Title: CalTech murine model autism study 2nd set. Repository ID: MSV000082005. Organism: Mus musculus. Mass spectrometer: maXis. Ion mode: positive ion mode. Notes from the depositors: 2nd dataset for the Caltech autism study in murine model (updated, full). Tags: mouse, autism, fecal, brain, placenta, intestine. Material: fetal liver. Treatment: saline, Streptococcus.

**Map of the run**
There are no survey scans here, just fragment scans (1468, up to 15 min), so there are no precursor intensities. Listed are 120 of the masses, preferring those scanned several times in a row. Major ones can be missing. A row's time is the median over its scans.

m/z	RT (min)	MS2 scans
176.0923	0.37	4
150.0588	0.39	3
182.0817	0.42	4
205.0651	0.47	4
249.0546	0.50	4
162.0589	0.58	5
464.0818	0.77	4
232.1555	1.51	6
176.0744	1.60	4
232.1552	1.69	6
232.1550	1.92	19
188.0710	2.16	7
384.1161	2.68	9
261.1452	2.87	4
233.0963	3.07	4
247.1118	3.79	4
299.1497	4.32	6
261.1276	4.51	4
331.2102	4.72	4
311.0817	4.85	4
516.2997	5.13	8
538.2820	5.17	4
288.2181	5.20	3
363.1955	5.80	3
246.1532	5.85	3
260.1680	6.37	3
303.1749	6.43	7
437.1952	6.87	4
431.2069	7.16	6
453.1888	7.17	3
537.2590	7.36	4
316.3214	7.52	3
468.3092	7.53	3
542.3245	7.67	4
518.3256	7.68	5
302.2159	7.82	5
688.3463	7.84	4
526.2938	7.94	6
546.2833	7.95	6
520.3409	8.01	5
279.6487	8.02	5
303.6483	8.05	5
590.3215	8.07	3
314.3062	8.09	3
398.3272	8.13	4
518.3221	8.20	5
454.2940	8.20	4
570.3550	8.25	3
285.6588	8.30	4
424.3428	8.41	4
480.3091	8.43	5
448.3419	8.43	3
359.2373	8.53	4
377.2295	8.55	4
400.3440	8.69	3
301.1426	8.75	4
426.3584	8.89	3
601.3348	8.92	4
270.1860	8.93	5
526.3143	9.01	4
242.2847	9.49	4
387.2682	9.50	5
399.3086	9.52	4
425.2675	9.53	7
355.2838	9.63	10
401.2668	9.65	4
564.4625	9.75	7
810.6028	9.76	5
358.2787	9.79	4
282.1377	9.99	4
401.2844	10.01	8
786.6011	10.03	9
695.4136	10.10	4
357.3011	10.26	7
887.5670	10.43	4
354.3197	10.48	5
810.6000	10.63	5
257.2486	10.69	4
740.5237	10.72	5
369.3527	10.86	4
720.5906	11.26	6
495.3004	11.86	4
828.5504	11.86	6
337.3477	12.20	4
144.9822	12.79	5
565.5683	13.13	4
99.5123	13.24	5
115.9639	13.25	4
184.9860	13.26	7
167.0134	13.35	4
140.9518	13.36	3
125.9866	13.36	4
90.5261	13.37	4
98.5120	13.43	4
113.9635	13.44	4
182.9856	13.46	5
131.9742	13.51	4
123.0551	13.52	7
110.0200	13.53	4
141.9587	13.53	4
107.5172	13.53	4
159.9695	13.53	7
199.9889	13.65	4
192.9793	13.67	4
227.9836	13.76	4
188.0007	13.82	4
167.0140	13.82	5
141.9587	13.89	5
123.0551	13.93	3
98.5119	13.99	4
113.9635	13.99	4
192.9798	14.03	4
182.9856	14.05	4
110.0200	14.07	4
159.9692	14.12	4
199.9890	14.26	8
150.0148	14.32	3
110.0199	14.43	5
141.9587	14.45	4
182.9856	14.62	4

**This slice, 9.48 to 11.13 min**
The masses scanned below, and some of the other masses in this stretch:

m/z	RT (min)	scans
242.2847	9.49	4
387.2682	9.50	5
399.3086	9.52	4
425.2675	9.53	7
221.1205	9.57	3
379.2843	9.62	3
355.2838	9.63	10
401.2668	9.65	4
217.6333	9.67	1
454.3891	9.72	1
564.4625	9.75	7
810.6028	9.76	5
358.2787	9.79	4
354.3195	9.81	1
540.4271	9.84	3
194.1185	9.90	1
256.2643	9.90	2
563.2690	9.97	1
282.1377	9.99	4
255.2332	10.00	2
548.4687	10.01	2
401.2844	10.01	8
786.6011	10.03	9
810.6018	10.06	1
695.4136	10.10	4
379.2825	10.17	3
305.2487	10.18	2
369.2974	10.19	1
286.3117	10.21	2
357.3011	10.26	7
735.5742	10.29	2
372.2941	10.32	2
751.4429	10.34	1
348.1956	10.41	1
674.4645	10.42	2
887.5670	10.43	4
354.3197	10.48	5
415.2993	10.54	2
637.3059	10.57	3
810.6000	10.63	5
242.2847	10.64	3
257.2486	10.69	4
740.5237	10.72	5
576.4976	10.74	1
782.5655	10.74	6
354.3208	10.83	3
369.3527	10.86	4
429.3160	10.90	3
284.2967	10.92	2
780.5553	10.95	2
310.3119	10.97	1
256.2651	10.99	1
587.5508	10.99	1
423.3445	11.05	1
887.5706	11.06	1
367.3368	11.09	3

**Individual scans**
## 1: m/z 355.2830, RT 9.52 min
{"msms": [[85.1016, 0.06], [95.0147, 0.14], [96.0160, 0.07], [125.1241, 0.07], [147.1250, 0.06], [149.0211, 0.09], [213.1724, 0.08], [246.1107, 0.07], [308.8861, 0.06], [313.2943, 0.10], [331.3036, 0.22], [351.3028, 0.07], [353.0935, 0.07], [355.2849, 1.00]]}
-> Composition C21H39O4+; not identified further. This scan alone may not settle the call.

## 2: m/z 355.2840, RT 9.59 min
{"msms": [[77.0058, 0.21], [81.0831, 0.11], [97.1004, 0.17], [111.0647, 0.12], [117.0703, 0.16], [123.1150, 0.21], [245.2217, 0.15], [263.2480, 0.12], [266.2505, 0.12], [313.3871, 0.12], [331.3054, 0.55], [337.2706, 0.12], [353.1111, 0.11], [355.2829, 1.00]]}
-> Composition C21H39O4+; not identified further. This scan alone may not settle the call.

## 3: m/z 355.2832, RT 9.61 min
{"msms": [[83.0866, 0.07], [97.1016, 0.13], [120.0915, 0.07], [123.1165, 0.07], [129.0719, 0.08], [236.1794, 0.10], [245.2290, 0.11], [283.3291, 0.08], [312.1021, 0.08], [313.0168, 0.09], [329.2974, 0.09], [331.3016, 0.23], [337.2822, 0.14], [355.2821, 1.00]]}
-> Small ions: 123.1165 C9H15+, 97.1016 C7H13+.

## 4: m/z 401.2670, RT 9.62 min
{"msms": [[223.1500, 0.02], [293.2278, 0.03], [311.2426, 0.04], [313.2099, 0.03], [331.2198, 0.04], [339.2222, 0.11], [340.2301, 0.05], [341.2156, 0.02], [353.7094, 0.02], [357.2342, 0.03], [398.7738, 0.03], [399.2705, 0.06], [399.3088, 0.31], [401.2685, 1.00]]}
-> Composition C23H38NaO4+; not identified further. Another ion of the same compound would help confirm this.

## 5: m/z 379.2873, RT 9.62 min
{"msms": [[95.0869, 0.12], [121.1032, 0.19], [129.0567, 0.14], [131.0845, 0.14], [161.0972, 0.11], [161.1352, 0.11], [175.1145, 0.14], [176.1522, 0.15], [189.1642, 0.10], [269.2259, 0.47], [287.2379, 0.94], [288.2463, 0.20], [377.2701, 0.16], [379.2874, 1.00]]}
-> Not annotated.

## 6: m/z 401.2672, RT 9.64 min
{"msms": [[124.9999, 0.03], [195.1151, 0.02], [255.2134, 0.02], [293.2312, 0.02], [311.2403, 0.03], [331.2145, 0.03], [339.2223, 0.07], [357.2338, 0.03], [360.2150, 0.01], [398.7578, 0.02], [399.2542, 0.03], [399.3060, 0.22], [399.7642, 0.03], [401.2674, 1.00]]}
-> Best ion formula, uncertain: C23H38NaO4+. Another ion of the same compound would help confirm this.

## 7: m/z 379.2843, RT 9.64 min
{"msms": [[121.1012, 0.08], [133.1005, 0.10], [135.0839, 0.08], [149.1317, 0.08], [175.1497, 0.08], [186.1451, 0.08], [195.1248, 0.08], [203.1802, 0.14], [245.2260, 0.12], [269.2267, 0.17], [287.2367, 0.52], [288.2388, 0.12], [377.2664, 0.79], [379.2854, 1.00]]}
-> Best ion formula, uncertain: C23H39O4+.

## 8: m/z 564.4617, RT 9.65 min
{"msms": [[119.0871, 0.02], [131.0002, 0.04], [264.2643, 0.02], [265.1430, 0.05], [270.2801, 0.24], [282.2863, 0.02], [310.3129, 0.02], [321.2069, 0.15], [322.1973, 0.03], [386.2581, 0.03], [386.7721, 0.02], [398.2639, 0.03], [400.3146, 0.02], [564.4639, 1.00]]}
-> Formula candidates: C34H62NO5+ 0.17.

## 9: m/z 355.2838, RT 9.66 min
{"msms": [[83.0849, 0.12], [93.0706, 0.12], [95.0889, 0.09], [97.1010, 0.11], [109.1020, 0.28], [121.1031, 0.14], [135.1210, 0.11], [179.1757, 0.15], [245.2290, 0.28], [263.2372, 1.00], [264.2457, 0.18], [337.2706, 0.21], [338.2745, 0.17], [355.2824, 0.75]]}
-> Formula candidates: C21H39O4+ 0.84. The first would be C21H38O4 as [M+H]+. If C21H39O4+: assigned product ions: 263.2372 C18H31O+, 109.1020 C8H13+, 97.1010 C7H13+, 93.0706 C7H9+, 83.0849 C6H11+.

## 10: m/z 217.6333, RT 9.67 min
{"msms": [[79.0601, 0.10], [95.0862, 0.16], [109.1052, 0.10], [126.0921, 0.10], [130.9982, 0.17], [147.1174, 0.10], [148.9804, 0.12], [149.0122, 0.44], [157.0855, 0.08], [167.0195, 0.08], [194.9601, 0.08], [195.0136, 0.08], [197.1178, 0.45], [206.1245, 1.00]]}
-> No confident match or formula.

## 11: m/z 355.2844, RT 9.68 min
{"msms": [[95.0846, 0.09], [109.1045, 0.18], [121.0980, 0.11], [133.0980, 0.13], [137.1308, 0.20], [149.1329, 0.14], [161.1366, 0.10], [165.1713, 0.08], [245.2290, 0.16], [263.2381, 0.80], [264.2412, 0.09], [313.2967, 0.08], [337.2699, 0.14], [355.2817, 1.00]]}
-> Small ions: 149.1329 C11H17+. Formula candidates: C21H39O4+ 0.45.

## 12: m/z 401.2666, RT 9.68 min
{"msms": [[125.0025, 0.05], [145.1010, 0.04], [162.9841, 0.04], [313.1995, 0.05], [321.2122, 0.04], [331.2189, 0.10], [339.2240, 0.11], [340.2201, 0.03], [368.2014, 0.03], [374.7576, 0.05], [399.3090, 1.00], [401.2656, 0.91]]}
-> Best ion formula, uncertain: C23H38NaO4+. Another ion of the same compound would help confirm this. Much of the strong signal is not assigned to this ion.

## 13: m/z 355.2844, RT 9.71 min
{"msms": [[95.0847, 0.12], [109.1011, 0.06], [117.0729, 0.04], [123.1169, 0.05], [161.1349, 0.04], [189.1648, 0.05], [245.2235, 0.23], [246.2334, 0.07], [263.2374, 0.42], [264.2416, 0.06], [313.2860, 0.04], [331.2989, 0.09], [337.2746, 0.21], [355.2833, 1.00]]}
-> A weak lead: MG 18:2, C21H38O4, [M+H]+. This scan alone may not settle the call. Confidence 0.69.
Peaks:
- m/z 95.0847 C7H11+
- m/z 109.1011 C8H13+
- m/z 123.1169 C9H15+
- m/z 189.1648 C14H21+
- m/z 246.2334 C18H30+•
- m/z 263.2374 C18H31O+ (C3H8O3 lost)
- m/z 337.2746 C21H37O3+ (H2O lost)
- m/z 355.2833 C21H39O4+ (precursor)

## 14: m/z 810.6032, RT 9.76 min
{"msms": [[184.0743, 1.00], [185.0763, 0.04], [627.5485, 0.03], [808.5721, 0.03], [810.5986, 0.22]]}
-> Likely the lipid PC 38:4 (C46H84NO8P, [M+H]+). Confidence 0.88.
Peaks:
- m/z 184.0743 C5H15NO4P+
- m/z 810.5986 C46H85NO8P+ (precursor)

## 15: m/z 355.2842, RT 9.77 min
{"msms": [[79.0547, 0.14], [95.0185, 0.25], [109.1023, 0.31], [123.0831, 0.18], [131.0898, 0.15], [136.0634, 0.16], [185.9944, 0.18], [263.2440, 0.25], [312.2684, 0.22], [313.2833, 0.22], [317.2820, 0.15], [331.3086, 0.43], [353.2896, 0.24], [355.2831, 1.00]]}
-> Composition C21H39O4+; not identified further. This scan alone may not settle the call. Much of the strong signal is not assigned to this ion.

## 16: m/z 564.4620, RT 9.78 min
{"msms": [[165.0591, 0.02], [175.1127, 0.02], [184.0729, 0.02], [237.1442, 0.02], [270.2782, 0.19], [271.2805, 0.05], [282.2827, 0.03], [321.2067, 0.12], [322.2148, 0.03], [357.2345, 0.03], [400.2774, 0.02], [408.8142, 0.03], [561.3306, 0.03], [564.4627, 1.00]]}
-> Formula candidates: C34H62NO5+ 0.26.

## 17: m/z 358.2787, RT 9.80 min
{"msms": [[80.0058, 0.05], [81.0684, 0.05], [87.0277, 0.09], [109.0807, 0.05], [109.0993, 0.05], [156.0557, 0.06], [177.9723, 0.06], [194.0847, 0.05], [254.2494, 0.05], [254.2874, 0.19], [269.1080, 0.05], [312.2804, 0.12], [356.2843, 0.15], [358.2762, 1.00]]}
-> Small ions: 156.0557 C9H6N3+.

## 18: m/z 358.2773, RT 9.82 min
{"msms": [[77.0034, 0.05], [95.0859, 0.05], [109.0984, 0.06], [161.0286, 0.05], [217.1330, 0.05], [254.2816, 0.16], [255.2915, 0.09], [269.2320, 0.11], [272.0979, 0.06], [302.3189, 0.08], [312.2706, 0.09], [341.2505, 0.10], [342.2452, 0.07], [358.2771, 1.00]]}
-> Mass differences fit NH3 to 341.2505, CH2O2 to 312.2706. Small ions: 95.0859 C7H11+.

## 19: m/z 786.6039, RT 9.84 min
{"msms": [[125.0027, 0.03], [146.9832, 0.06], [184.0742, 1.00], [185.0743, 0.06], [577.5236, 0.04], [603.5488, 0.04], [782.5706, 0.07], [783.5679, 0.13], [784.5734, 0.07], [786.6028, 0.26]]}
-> Composition C44H85NO8P+; not identified further. Confidence 0.96. Likely class: Glycerophospholipids. This scan alone may not settle the call.
Peaks:
- m/z 184.0742 C5H15NO4P+
- m/z 786.6028 C44H85NO8P+ (precursor)

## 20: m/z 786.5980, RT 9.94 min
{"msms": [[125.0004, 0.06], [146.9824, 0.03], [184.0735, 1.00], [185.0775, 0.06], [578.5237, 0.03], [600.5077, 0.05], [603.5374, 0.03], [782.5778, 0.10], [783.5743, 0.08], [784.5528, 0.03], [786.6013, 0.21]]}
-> Composition C44H85NO8P+; not identified further. This scan alone may not settle the call. Confidence 0.95.
Peaks:
- m/z 125.0004 C2H6O4P+
- m/z 184.0735 C5H15NO4P+
- m/z 786.6013 C44H85NO8P+ (precursor)

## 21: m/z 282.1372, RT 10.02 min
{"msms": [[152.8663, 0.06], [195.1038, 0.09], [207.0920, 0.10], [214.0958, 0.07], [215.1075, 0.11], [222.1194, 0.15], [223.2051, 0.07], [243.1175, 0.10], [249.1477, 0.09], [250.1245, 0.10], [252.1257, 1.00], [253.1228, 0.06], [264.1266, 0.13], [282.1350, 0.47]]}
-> Mass differences fit H2O to 264.1266, CH2O to 252.1257. Formula candidates: C14H21ClN3O+ 0.13; C13H21N3O2P+ 0.11.

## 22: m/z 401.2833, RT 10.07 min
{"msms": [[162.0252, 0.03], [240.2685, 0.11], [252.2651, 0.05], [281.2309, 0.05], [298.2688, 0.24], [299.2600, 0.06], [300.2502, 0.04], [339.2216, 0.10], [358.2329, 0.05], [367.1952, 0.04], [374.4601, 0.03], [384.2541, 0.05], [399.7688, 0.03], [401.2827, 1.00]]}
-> Formula candidates: C21H41N2O3S+ 0.20.

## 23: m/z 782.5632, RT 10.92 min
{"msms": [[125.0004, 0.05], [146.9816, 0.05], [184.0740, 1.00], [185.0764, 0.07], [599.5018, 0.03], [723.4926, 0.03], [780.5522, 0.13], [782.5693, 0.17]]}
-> Likely the lipid PC 36:5 (C44H78NO8P, [M+H]+). What was isolated is the M+2 isotope of that ion. Confidence 0.82.

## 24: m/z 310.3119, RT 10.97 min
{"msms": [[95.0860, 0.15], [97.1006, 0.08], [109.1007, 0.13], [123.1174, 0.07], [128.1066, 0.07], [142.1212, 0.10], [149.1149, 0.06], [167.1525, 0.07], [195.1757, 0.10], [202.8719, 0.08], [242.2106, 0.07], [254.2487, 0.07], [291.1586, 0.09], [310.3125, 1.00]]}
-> Best ion formula, uncertain: C20H40NO+.

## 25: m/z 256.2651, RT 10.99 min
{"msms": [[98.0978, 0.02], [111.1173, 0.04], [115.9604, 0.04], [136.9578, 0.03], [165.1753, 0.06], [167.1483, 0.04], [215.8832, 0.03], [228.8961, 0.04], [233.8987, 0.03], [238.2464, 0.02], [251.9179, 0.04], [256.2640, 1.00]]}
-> Best ion formula, uncertain: C16H34NO+. This scan alone may not settle the call.

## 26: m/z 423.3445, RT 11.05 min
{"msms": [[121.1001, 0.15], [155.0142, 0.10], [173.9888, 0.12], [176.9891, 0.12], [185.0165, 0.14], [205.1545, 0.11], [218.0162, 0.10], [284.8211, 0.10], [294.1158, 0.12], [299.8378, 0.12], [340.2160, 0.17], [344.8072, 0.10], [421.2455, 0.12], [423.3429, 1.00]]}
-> Best ion formula, uncertain: C24H48NaO4+. Another ion of the same compound would help confirm this.

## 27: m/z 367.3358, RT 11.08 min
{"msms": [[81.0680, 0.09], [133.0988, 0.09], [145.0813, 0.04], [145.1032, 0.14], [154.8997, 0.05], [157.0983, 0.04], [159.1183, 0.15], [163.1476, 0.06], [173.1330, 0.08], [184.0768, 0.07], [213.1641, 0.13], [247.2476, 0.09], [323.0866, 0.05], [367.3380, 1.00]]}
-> Small ions: 173.1330 C13H17+, 163.1476 C12H19+.

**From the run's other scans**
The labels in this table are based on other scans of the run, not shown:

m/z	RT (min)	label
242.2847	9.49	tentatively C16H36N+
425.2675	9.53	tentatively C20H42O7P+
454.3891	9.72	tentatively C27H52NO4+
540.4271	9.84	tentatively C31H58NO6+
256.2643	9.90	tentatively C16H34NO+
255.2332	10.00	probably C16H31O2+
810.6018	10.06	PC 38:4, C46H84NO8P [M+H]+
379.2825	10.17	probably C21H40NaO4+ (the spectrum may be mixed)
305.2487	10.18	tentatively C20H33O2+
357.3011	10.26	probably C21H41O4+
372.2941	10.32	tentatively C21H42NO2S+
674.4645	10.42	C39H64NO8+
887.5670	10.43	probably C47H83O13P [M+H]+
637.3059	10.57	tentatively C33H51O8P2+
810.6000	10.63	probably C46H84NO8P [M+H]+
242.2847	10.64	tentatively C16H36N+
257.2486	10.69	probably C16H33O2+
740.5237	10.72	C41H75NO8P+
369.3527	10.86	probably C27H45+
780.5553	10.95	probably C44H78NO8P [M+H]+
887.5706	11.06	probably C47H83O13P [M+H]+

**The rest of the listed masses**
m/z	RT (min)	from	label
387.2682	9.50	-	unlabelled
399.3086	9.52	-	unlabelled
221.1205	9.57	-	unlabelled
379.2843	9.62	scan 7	tentatively C23H39O4+
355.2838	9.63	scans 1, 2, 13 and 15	tentatively MG 18:2, C21H38O4 [M+H]+
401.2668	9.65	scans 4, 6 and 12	probably C23H38NaO4+
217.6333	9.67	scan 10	unlabelled
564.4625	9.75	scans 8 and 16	unlabelled
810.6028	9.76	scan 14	likely PC 38:4, C46H84NO8P [M+H]+
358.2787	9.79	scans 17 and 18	unlabelled
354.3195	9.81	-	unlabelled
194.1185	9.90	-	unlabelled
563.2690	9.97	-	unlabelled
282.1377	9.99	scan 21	unlabelled
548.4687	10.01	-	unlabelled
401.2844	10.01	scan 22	unlabelled
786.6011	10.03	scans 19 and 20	probably C44H85NO8P+
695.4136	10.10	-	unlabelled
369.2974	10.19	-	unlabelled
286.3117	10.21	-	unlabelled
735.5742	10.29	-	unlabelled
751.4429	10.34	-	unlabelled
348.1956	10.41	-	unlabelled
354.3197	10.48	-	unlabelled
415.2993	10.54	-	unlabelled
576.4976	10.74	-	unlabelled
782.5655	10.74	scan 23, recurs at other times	perhaps an isotope peak of C44H79NO8P+ (perhaps background, or a peak's tail)
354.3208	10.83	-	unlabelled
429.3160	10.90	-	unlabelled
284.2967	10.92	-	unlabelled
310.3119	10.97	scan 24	tentatively C20H40NO+
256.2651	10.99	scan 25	tentatively C16H34NO+
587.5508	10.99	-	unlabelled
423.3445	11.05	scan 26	tentatively C24H48NaO4+
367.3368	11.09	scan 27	unlabelled